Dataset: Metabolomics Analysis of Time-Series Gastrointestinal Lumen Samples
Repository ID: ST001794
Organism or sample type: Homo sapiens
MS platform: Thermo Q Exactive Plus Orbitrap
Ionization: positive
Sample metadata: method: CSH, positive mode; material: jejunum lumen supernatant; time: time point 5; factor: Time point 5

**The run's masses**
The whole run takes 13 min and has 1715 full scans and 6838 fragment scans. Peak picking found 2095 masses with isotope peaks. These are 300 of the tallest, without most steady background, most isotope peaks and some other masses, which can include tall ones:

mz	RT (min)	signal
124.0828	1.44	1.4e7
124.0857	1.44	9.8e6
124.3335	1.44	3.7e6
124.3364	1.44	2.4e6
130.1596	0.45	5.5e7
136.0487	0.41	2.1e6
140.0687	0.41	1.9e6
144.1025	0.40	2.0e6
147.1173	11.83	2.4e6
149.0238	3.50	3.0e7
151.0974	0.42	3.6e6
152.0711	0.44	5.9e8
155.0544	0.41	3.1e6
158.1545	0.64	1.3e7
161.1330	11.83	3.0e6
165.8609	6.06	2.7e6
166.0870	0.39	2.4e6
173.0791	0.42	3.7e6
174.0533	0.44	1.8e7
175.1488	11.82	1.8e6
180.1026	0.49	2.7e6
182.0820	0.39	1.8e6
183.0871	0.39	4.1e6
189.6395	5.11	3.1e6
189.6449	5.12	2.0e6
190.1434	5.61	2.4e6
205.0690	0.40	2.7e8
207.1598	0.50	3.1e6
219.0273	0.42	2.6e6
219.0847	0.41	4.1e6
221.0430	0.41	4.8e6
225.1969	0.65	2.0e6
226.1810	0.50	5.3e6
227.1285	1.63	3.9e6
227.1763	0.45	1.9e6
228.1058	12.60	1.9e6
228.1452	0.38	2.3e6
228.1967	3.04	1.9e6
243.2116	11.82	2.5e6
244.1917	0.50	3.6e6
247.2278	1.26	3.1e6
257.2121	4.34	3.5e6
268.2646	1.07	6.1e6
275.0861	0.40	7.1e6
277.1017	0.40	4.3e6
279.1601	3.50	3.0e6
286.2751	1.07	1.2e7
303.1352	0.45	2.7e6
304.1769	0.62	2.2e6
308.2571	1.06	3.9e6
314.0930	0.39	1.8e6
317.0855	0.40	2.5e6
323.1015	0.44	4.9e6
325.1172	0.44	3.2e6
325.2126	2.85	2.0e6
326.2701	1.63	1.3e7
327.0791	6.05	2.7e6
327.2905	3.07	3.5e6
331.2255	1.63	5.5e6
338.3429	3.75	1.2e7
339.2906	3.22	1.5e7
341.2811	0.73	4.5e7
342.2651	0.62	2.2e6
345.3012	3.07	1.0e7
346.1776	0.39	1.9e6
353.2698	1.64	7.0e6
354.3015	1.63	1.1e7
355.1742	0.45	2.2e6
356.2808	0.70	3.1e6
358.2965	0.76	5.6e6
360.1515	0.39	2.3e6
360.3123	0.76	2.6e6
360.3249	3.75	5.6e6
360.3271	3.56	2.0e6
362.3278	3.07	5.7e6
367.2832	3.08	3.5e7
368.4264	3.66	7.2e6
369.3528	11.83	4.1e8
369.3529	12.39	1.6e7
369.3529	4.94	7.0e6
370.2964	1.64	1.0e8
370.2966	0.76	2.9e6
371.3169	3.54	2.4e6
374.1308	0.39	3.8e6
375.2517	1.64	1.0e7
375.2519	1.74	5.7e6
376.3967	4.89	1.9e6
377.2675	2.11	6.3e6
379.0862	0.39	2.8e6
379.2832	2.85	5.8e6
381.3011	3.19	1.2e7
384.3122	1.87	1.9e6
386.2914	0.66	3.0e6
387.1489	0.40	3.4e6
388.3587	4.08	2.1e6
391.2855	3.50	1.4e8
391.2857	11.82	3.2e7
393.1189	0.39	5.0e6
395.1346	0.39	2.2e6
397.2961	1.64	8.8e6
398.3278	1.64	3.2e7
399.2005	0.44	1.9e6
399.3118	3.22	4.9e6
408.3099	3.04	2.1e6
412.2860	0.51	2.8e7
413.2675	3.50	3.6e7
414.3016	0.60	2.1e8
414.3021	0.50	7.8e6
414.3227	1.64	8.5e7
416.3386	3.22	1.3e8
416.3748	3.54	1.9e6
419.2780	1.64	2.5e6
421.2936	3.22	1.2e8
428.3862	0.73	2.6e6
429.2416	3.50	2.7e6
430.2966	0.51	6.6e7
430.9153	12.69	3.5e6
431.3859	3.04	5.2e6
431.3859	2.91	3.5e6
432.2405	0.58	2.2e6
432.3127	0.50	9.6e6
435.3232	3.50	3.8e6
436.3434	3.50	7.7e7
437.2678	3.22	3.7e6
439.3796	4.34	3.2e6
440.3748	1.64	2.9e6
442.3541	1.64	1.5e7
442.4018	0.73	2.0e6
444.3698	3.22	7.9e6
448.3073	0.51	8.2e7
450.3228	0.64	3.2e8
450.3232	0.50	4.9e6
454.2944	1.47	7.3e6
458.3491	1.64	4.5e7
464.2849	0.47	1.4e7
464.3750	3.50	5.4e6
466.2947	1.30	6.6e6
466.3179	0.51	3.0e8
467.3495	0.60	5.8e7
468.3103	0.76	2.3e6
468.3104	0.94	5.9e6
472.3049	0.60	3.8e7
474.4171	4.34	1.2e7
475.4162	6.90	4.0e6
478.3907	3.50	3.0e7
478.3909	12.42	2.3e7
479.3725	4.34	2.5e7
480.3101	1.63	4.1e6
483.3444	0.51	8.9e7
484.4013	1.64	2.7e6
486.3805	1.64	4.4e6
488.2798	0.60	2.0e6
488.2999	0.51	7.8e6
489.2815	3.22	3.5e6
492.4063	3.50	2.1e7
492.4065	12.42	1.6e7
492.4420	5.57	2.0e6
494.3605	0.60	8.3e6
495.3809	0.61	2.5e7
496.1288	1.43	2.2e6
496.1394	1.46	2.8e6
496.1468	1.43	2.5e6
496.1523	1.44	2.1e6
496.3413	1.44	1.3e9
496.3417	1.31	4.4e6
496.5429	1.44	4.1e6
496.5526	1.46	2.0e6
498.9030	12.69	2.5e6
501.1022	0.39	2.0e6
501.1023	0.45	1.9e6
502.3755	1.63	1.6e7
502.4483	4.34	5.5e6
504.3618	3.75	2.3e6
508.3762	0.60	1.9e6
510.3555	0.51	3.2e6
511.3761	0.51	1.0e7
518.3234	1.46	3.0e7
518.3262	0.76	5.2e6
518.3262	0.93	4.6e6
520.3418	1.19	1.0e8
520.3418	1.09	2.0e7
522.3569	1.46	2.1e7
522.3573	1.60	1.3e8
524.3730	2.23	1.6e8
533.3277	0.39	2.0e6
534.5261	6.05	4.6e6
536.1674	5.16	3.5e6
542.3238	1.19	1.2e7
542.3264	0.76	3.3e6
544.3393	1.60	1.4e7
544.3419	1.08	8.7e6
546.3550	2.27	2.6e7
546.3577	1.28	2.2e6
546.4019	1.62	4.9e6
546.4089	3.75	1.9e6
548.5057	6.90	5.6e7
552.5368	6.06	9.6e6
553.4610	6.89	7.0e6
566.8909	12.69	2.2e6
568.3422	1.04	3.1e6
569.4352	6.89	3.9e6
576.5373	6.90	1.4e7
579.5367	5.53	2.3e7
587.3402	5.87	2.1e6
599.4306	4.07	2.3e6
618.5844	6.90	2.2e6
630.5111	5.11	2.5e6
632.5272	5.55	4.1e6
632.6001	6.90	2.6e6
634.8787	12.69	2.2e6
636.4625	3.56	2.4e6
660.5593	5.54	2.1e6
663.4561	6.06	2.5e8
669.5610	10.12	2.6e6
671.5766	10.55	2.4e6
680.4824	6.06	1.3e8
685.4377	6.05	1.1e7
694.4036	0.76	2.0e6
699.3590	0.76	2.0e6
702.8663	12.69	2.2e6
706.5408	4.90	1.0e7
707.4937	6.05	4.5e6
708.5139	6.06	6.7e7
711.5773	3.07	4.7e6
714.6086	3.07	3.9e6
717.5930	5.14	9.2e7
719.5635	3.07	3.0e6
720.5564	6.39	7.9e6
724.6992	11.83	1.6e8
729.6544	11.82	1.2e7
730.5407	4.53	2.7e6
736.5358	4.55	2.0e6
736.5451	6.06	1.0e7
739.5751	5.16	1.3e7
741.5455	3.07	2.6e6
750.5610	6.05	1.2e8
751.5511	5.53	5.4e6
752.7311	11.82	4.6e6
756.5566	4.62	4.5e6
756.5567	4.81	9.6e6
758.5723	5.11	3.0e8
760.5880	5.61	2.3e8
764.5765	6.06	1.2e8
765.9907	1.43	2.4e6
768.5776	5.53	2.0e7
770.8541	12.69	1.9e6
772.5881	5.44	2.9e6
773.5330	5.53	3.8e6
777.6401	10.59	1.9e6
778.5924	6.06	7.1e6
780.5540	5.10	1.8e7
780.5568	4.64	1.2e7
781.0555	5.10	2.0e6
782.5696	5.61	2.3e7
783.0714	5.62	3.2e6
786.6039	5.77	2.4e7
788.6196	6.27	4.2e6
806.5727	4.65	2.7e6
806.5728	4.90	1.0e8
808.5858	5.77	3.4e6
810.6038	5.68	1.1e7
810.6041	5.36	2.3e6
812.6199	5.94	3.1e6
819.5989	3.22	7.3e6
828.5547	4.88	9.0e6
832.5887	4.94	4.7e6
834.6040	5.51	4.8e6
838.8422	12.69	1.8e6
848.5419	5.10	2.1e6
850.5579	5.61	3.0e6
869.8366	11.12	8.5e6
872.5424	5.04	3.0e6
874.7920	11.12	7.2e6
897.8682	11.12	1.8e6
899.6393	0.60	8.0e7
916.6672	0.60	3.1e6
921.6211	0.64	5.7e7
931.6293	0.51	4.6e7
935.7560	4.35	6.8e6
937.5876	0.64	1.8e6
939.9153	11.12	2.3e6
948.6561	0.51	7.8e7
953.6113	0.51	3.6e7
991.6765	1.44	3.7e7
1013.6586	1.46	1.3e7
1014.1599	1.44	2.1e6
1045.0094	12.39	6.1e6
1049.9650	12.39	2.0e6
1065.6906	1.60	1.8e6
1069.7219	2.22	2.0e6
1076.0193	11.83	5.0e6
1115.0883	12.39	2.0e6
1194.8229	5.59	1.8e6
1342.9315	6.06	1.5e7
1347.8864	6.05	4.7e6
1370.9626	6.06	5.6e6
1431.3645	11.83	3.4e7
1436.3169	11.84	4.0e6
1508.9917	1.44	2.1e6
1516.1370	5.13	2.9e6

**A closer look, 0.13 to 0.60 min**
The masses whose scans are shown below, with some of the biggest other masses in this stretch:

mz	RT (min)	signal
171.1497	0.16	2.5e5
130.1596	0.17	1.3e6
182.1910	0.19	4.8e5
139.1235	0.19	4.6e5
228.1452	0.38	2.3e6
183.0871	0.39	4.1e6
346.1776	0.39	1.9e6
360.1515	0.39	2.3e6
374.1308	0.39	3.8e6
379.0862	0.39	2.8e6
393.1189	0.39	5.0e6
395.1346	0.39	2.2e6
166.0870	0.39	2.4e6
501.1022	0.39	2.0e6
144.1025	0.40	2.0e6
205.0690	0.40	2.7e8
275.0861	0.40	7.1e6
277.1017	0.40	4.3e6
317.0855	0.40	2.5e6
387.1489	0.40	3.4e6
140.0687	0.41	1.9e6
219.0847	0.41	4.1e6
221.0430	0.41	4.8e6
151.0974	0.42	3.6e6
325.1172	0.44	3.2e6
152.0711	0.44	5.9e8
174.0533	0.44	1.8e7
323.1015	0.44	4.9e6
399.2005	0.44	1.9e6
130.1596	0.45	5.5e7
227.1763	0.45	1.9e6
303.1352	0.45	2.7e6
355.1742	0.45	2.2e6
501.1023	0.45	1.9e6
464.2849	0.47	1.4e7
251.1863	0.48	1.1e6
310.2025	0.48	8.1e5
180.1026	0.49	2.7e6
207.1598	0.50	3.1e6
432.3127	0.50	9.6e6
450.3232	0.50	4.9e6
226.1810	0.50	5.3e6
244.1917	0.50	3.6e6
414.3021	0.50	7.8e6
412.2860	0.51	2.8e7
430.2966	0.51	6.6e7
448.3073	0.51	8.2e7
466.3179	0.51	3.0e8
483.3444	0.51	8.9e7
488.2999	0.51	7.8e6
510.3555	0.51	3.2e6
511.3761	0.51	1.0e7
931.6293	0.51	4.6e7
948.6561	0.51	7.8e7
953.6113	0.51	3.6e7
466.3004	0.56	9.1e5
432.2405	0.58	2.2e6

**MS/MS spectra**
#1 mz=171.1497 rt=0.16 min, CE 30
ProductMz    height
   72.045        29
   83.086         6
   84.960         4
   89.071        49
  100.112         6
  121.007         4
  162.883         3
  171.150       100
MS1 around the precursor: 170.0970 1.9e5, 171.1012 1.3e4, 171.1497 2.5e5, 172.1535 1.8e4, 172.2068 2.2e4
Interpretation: Likely formula C9H18N2O ([M+H]+, ion C9H19N2O+). Confidence 0.88.
Structure candidates for C9H18N2O [M+H]+, most likely first:
  3-Cyclohexyl-1,1-dimethylurea, CN(C)C(=O)NC1CCCCC1 0.14
  not listed 0.86
Fragment ions:
  72.045 = C3H6NO+ (C6H13N lost)
  83.086 = C6H11+ (C3H8N2O lost)
  89.071 = C3H9N2O+ (C6H10 lost)
  100.112 = C6H14N+ (C3H5NO lost)
  171.150 = C9H19N2O+ precursor

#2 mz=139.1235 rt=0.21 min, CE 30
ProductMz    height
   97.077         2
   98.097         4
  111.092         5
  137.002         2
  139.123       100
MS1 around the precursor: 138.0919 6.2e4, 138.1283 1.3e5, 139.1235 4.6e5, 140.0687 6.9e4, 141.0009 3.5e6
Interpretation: Ion formula C8H15N2+; adduct and structure open. Confidence 0.99.
Fragment ions:
  97.077 = C5H9N2+ (C3H6 lost)
  98.097 = C6H12N+ (C2H3N lost)
  111.092 = C6H11N2+ (C2H4 lost)
  139.123 = C8H15N2+ precursor

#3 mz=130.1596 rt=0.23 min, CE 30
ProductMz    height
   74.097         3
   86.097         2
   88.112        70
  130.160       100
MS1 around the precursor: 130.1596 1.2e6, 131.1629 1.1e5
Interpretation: Ion formula C8H20N+; adduct and structure open. Confidence 1.00. Likely class: Organonitrogen compounds.
Fragment ions:
  74.097 = C4H12N+ (C4H8 lost)
  88.112 = C5H14N+ (C3H6 lost)
  130.160 = C8H20N+ precursor

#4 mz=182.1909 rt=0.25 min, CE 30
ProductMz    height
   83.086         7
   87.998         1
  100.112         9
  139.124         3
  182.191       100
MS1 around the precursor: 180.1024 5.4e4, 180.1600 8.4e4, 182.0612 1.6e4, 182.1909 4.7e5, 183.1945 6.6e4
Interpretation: Ion formula C12H24N+; adduct and structure open. Confidence 1.00.
Fragment ions:
  83.086 = C6H11+ (C6H13N lost)
  100.112 = C6H14N+ (C6H10 lost)
  182.191 = C12H24N+ precursor

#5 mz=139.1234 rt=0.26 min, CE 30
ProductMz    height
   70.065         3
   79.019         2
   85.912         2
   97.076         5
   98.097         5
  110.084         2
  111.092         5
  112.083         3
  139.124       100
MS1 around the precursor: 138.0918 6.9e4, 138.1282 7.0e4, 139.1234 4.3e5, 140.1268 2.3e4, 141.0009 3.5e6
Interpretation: Ion formula C8H15N2+; adduct and structure open. Confidence 1.00.
Fragment ions:
  70.065 = C4H8N+ (C4H7N lost)
  97.076 = C5H9N2+ (C3H6 lost)
  98.097 = C6H12N+ (C2H3N lost)
  111.092 = C6H11N2+ (C2H4 lost)
  139.124 = C8H15N2+ precursor

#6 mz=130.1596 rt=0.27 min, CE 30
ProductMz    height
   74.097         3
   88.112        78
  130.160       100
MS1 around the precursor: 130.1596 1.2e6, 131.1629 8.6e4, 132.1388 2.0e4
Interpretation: Ion formula C8H20N+; adduct and structure open. Confidence 1.00. Likely class: Organonitrogen compounds.
Fragment ions:
  88.112 = C5H14N+ (C3H6 lost)
  130.160 = C8H20N+ precursor

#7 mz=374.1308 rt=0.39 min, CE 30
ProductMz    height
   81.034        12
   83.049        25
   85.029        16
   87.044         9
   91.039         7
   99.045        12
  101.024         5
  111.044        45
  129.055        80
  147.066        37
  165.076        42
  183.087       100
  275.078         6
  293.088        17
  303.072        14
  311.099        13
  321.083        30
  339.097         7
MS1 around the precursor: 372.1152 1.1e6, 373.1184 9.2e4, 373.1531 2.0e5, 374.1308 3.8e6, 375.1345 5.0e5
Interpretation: Likely formula C12H20O12 ([M+NH4]+, ion C12H24NO12+). Confidence 0.99.
Fragment ions:
  81.034 = C5H5O+
  83.049 = C5H7O+
  85.029 = C4H5O2+
  87.044 = C4H7O2+
  91.039 = C3H7O3+
  99.045 = C5H7O2+
  101.024 = C4H5O3+
  111.044 = C6H7O2+
  129.055 = C6H9O3+
  147.066 = C6H11O4+
  165.076 = C6H13O5+
  183.087 = C6H15O6+ (C6H9NO6 lost)
  293.088 = C11H17O9+
  303.072 = C12H15O9+
  311.099 = C11H19O10+ (CH5NO2 lost)
  321.083 = C12H17O10+ (2 H2O + NH3 lost)

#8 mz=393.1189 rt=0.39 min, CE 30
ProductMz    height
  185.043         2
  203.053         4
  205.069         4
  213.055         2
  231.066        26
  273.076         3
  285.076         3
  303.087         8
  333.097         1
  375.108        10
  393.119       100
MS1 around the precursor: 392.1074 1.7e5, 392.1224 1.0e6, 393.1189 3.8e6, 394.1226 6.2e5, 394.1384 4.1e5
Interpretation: Mass differences fit H2O to 375.108, C6H10O5 to 231.066.

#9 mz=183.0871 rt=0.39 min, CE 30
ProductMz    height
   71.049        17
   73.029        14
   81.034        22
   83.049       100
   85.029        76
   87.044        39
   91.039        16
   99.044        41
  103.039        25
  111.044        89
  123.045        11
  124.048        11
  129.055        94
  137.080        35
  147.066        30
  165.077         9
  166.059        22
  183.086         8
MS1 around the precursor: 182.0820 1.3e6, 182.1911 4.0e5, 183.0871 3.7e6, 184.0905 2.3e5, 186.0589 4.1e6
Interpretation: Elutes with scan 7, whose fragments include this mass, so it may be a piece broken off in the ion source. Going by this scan only: Ion formula C6H15O6+; adduct and structure open. Confidence 1.00. Likely class: Organooxygen compounds.
Fragment ions:
  71.049 = C4H7O+
  73.029 = C3H5O2+
  81.034 = C5H5O+
  83.049 = C5H7O+
  85.029 = C4H5O2+
  87.044 = C4H7O2+
  91.039 = C3H7O3+ (C3H8O3 lost)
  99.044 = C5H7O2+
  103.039 = C4H7O3+
  111.044 = C6H7O2+
  129.055 = C6H9O3+ (3 H2O lost)
  147.066 = C6H11O4+ (2 H2O lost)
  165.077 = C6H13O5+ (H2O lost)
  183.086 = C6H15O6+ precursor

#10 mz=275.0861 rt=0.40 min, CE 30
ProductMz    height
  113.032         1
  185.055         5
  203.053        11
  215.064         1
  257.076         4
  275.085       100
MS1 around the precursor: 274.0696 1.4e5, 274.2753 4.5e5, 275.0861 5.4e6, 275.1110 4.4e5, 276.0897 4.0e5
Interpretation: Tentative composition C8H16N2NaO7+. Confidence 0.84.
Structure candidates for C8H16N2O7 [M+Na]+, most likely first:
  Cycasin, C[N+]([O-])=NCOC1OC(CO)C(O)C(O)C1O 0.22
  not listed 0.78
Fragment ions:
  113.032 = C2H6N2NaO2+ (C6H10O5 lost)
  185.055 = C5H10N2NaO4+ (C3H6O3 lost)
  203.053 = C6H12NaO6+ (C2H4N2O lost)
  215.064 = C6H12N2NaO5+ (C2H4O2 lost)
  257.076 = C8H14N2NaO6+ (H2O lost)
  275.085 = C8H16N2NaO7+ precursor

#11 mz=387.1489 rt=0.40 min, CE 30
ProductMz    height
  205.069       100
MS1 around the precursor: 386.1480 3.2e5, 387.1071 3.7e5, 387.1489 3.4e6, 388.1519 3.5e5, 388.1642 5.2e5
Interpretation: [2M+Na]+ of C6H14O6; probably Mannitol, OCC(O)C(O)C(O)C(O)CO or a near isomer. Another ion of the same compound would help confirm this. Confidence 0.83.
Fragment ions:
  205.069 = C6H14NaO6+ (C6H14O6 lost)

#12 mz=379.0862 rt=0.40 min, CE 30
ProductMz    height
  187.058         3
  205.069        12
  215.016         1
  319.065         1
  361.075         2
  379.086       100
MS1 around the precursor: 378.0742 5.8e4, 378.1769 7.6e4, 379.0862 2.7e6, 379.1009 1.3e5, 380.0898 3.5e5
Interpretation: Elutes with scan 7, and the two masses fit one molecule, C12H20O12, as [M+NH4]+ there and [M+Na]+ here. The ion is then C12H20NaO12+.
Fragment ions:
  187.058 = C6H12NaO5+ (C6H8O7 lost)
  205.069 = C6H14NaO6+ (C6H6O6 lost)
  215.016 = C6H8NaO7+ (C6H12O5 lost)
  319.065 = C10H16NaO10+ (C2H4O2 lost)
  361.075 = C12H18NaO11+ (H2O lost)
  379.086 = C12H20NaO12+ precursor

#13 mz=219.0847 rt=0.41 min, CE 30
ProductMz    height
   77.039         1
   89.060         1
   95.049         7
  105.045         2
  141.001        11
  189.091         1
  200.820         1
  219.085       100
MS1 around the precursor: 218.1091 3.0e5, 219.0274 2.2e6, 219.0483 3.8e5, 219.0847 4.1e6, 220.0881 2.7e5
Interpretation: Ion formula C7H16NaO6+; adduct and structure open. Another ion of the same compound would help confirm this.

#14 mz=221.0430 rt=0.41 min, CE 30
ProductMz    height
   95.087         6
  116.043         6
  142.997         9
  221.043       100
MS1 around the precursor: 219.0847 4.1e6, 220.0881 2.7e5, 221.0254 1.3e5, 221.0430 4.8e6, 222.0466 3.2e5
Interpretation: Comes out with scan 11, and the two masses fit one molecule, C6H14O6, as [2M+Na]+ there and [M+K]+ here. The ion is then C6H14KO6+.

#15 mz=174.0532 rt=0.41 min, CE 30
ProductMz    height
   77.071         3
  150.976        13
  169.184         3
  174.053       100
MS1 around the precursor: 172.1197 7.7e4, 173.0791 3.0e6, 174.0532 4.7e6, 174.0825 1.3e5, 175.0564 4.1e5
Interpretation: Ion formula C8H9NNaO2+; adduct and structure open. Another ion of the same compound would help confirm this.

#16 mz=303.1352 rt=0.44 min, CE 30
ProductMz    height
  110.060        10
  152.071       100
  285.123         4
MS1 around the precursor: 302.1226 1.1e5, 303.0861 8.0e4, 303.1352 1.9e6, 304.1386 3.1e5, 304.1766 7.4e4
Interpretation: Comes out with scan 15, and the two masses fit one molecule, C8H9NO2, as [M+Na]+ there and [2M+H]+ here. So this ion is probably C16H19N2O4+.
Fragment ions:
  110.060 = C6H8NO+ (C10H11NO3 lost)
  152.071 = C8H10NO2+ (C8H9NO2 lost)

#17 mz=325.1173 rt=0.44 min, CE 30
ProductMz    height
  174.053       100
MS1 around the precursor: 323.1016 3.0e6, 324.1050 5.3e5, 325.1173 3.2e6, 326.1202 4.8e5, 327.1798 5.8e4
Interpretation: Comes out with scan 15, and the two masses fit one molecule, C8H9NO2, as [M+Na]+ there and [2M+Na]+ here. So this ion is probably C16H18N2NaO4+.
Fragment ions:
  174.053 = C8H9NNaO2+ (C8H9NO2 lost)

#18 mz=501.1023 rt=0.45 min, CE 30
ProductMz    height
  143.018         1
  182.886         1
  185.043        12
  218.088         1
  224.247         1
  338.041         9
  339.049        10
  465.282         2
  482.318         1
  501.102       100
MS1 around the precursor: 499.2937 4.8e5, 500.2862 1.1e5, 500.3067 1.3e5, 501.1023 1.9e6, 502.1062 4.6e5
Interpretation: Tentatively Isorhamnetin-3-O-glucoside, COc1cc(-c2oc3cc(O)cc(O)c3c(=O)c2OC2OC(CO)C(O)C(O)C2O)ccc1O or a related isomer (C22H22O12, [M+Na]+). Confidence 0.64. Likely class: Flavonoids.
Fragment ions:
  185.043 = C6H10NaO5+
  338.041 = C16H11NaO7+•
  339.049 = C16H12NaO7+ (C6H10O5 lost)
  501.102 = C22H22NaO12+ precursor

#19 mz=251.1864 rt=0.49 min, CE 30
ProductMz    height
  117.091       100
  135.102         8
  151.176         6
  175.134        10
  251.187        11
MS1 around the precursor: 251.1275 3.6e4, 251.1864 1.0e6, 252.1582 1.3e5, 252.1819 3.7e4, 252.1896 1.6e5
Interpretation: Likely formula C12H26O5 ([M+H]+, ion C12H27O5+). Confidence 0.98. Likely class: Organooxygen compounds.
Structure candidates for C12H26O5 [M+H]+, most likely first:
  CC(O)COCC(C)OC(C)COCC(C)O 0.29
  Tetrapropylene glycol, CC(O)COC(C)COC(C)COC(C)CO 0.18
  CC(O)COC(C)COCC(C)OCC(C)O 0.17
  1-[2-[2-(2-hydroxypropoxy)propoxy]propoxy]propan-2-ol, CC(O)COCC(C)OCC(C)OCC(C)O 0.09
  3-[3-[3-(3-hydroxypropoxy)propoxy]propoxy]propan-1-ol, OCCCOCCCOCCCOCCCO 0.09
  not listed 0.18
Fragment ions:
  117.091 = C6H13O2+ (C6H14O3 lost)
  135.102 = C6H15O3+ (C6H12O2 lost)
  175.134 = C9H19O3+ (C3H8O2 lost)
  251.187 = C12H27O5+ precursor

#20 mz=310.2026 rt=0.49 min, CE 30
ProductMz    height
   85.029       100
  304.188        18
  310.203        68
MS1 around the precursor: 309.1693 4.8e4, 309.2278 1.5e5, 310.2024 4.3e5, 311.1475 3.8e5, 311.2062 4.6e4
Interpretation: Ion formula C17H28NO4+; adduct and structure open. Confidence 0.98. Likely class: Fatty Acyls. A better scan would help confirm this.
Fragment ions:
  85.029 = C4H5O2+
  310.203 = C17H28NO4+ precursor

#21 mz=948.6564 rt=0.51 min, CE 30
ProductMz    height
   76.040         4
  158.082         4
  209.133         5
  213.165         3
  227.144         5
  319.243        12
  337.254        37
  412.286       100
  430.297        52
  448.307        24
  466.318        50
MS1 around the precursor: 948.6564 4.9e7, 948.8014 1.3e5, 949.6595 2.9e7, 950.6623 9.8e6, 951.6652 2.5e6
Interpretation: Tentatively glycocholic acid, CC(CCC(=O)NCC(=O)O)C1CCC2C3C(O)CC4CC(O)CCC4(C)C3CC(O)C12C (C26H43NO6, [2M+NH4]+). Confidence 0.67. Likely class: Steroids and steroid derivatives. Another ion of the same compound would help confirm this.
Fragment ions:
  76.040 = C2H6NO2+
  158.082 = C7H12NO3+
  209.133 = C16H17+
  227.144 = C16H19O+
  319.243 = C24H31+
  337.254 = C24H33O+
  412.286 = C26H38NO3+
  430.297 = C26H40NO4+
  448.307 = C26H42NO5+
  466.318 = C26H44NO6+

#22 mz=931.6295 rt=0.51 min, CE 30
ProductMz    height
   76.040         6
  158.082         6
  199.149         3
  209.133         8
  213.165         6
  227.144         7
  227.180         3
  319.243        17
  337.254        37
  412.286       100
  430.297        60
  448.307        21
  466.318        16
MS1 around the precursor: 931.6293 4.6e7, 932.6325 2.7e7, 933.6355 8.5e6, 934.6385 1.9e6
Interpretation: Appears at about the same time as scan 21, and the two masses fit one molecule, C26H43NO6, as [2M+NH4]+ there and [2M+H]+ here. So this ion is probably C52H87N2O12+.
Fragment ions:
  76.040 = C2H6NO2+
  158.082 = C7H12NO3+
  209.133 = C16H17+
  213.165 = C16H21+
  227.144 = C16H19O+
  319.243 = C24H31+
  337.254 = C24H33O+
  412.286 = C26H38NO3+
  430.297 = C26H40NO4+
  448.307 = C26H42NO5+
  466.318 = C26H44NO6+

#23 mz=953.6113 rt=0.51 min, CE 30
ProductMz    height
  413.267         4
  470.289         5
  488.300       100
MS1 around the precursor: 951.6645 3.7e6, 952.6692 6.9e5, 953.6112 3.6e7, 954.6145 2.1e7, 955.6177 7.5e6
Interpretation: Elutes with scan 21, and together they fit one molecule, C26H43NO6, as [2M+NH4]+ there and [2M+Na]+ here. The ion is then C52H86N2NaO12+.
Fragment ions:
  470.289 = C26H41NNaO5+
  488.300 = C26H43NNaO6+

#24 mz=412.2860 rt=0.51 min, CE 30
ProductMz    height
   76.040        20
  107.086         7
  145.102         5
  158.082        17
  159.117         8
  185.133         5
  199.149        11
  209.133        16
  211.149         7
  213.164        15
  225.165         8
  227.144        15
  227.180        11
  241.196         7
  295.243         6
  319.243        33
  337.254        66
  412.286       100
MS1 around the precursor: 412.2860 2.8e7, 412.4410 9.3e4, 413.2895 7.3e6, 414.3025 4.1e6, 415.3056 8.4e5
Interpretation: Appears at about the same time as scan 21, which has this ion among its fragments, so it may be a piece formed before the scan. From this scan alone: Ion formula C26H38NO3+; adduct and structure open. Confidence 0.99. Likely class: Steroids and steroid derivatives. May be an in-source fragment.
Fragment ions:
  76.040 = C2H6NO2+
  107.086 = C8H11+
  145.102 = C11H13+
  158.082 = C7H12NO3+
  159.117 = C12H15+
  185.133 = C14H17+
  199.149 = C15H19+
  209.133 = C16H17+
  211.149 = C16H19+
  213.164 = C16H21+ (C10H17NO3 lost)
  225.165 = C17H21+ (C9H17NO3 lost)
  227.144 = C16H19O+ (C10H19NO2 lost)
  227.180 = C17H23+ (C9H15NO3 lost)
  241.196 = C18H25+ (C8H13NO3 lost)
  295.243 = C22H31+ (C4H7NO3 lost)
  319.243 = C24H31+ (C2H7NO3 lost)
  337.254 = C24H33O+ (C2H5NO2 lost)
  412.286 = C26H38NO3+ precursor

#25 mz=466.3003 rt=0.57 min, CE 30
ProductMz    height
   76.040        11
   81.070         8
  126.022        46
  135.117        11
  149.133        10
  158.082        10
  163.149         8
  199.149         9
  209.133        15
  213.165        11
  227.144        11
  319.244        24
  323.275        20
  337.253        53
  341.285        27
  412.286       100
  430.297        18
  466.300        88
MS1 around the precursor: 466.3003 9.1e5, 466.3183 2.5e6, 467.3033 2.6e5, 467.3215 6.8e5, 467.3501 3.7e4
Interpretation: [M+H-H2O]+ of C26H45NO5S: Taurolithocholic acid, CC(CCC(=O)NCCS(=O)(=O)O)C1CCC2C3CCC4CC(O)CCC4(C)C3CCC12C, or an isomer much like it. Confidence 0.98. Likely class: Steroids and steroid derivatives.
Structure candidates for C26H45NO5S [M+H-H2O]+, most likely first:
  Taurolithocholic acid, CC(CCC(=O)NCCS(=O)(=O)O)C1CCC2C3CCC4CC(O)CCC4(C)C3CCC12C 0.18
  CC(CCC(=O)NCCS(=O)(=O)O)C1CCC2C3CCC4CC(O)CCC4(C)C3CC(C)C12 0.05
  CC1CCC2(C)C(C1)CC(O)C1C3CCC(C(C)CCC(=O)NCCS(=O)(=O)O)C3CCC12 0.05
  not listed 0.72
Fragment ions:
  76.040 = C2H6NO2+
  81.070 = C6H9+
  126.022 = C2H8NO3S+
  135.117 = C10H15+
  149.133 = C11H17+
  158.082 = C7H12NO3+
  163.149 = C12H19+
  199.149 = C15H19+
  209.133 = C16H17+
  213.165 = C16H21+
  227.144 = C16H19O+
  319.244 = C24H31+
  323.275 = C24H35+
  337.253 = C24H33O+
  341.285 = C24H37O+ (C2H7NO3S lost)
  412.286 = C26H38NO3+
  430.297 = C26H40NO4+
  466.300 = C26H44NO4S+ precursor

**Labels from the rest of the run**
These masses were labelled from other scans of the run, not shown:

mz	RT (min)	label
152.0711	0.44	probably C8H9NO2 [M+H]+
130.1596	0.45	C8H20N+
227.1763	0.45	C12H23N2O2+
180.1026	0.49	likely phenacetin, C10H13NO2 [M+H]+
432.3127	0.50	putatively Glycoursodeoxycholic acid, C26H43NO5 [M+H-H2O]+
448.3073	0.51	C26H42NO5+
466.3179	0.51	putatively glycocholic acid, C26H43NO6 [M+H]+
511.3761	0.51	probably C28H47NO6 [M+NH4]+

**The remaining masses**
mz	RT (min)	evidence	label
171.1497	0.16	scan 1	probably C9H18N2O [M+H]+
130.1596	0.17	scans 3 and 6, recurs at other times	C8H20N+ (perhaps background, or a peak's tail)
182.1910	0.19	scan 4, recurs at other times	C12H24N+ (perhaps background, or a peak's tail)
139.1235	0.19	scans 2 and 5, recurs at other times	C8H15N2+ (perhaps background, or a peak's tail)
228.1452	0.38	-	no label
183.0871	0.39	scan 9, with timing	probably [M+H]+ of the molecule that gives 387.1489 (likely Mannitol or an isomer)
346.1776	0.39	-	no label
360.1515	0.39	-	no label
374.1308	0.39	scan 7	probably C12H20O12 [M+NH4]+
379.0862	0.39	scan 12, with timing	probably [M+Na]+ of the molecule that gives 374.1308 (C12H20O12)
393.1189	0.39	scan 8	no label
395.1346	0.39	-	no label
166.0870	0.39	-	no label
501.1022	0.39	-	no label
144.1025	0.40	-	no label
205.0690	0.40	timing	probably [M+Na]+ of the molecule that gives 387.1489 (likely Mannitol or an isomer)
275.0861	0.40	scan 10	tentatively C8H16N2NaO7+
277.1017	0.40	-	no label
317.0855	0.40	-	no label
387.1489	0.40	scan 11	likely Mannitol or an isomer, C6H14O6 [2M+Na]+
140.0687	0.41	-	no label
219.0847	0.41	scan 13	probably C7H16NaO6+
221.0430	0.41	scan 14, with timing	probably [M+K]+ of the molecule that gives 387.1489 (likely Mannitol or an isomer)
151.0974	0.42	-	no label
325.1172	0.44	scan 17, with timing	probably [2M+Na]+ of the molecule that gives 152.0711 (C8H9NO2)
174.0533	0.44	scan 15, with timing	probably [M+Na]+ of the molecule that gives 152.0711 (C8H9NO2)
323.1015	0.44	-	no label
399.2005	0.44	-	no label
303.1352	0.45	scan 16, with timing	probably [2M+H]+ of the molecule that gives 152.0711 (C8H9NO2)
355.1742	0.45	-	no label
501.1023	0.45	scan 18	tentatively Isorhamnetin-3-O-glucoside or an isomer, C22H22O12 [M+Na]+
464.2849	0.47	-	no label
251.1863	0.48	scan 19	probably C12H26O5 [M+H]+
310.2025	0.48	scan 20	probably C17H28NO4+
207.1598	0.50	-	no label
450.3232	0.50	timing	probably [M+H]+ of the molecule that gives 432.3127 (putatively Glycoursodeoxycholic acid)
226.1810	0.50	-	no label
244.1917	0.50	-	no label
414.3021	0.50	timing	probably [M+H-2H2O]+ of the molecule that gives 432.3127 (putatively Glycoursodeoxycholic acid)
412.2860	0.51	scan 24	C26H38NO3+
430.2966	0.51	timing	probably [M+H-2H2O]+ of the molecule that gives 466.3179 (putatively glycocholic acid)
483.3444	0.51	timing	probably [M+NH4]+ of the molecule that gives 466.3179 (putatively glycocholic acid)
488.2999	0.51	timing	probably [M+Na]+ of the molecule that gives 466.3179 (putatively glycocholic acid)
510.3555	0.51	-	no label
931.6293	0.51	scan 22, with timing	probably [2M+H]+ of the molecule that gives 466.3179 (putatively glycocholic acid)
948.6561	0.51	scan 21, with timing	probably [2M+NH4]+ of the molecule that gives 466.3179 (putatively glycocholic acid)
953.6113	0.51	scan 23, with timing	probably [2M+Na]+ of the molecule that gives 466.3179 (putatively glycocholic acid)
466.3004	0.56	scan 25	Taurolithocholic acid or an isomer, C26H45NO5S [M+H-H2O]+
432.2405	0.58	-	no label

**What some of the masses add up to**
- At 0.39 min, 2 masses probably come from one molecule, C12H20O12: 374.1308 [M+NH4]+ and 379.0862 [M+Na]+.
- At 0.40 min, 4 masses probably come from one molecule, likely Mannitol or an isomer (C6H14O6): 387.1489 [2M+Na]+, 183.0871 [M+H]+, 205.0690 [M+Na]+ and 221.0430 [M+K]+.
- At 0.44 min, 4 masses probably come from one molecule, C8H9NO2: 152.0711 [M+H]+, 174.0533 [M+Na]+, 303.1352 [2M+H]+ and 325.1172 [2M+Na]+.
- At 0.50 min, 3 masses probably come from one molecule, putatively Glycoursodeoxycholic acid (C26H43NO5): 432.3127 [M+H-H2O]+, 450.3232 [M+H]+ and 414.3021 [M+H-2H2O]+.
- At 0.51 min, 7 masses probably come from one molecule, putatively glycocholic acid (C26H43NO6): 466.3179 [M+H]+, 488.2999 [M+Na]+, 483.3444 [M+NH4]+, 430.2966 [M+H-2H2O]+, 931.6293 [2M+H]+, 953.6113 [2M+Na]+ and 948.6561 [2M+NH4]+.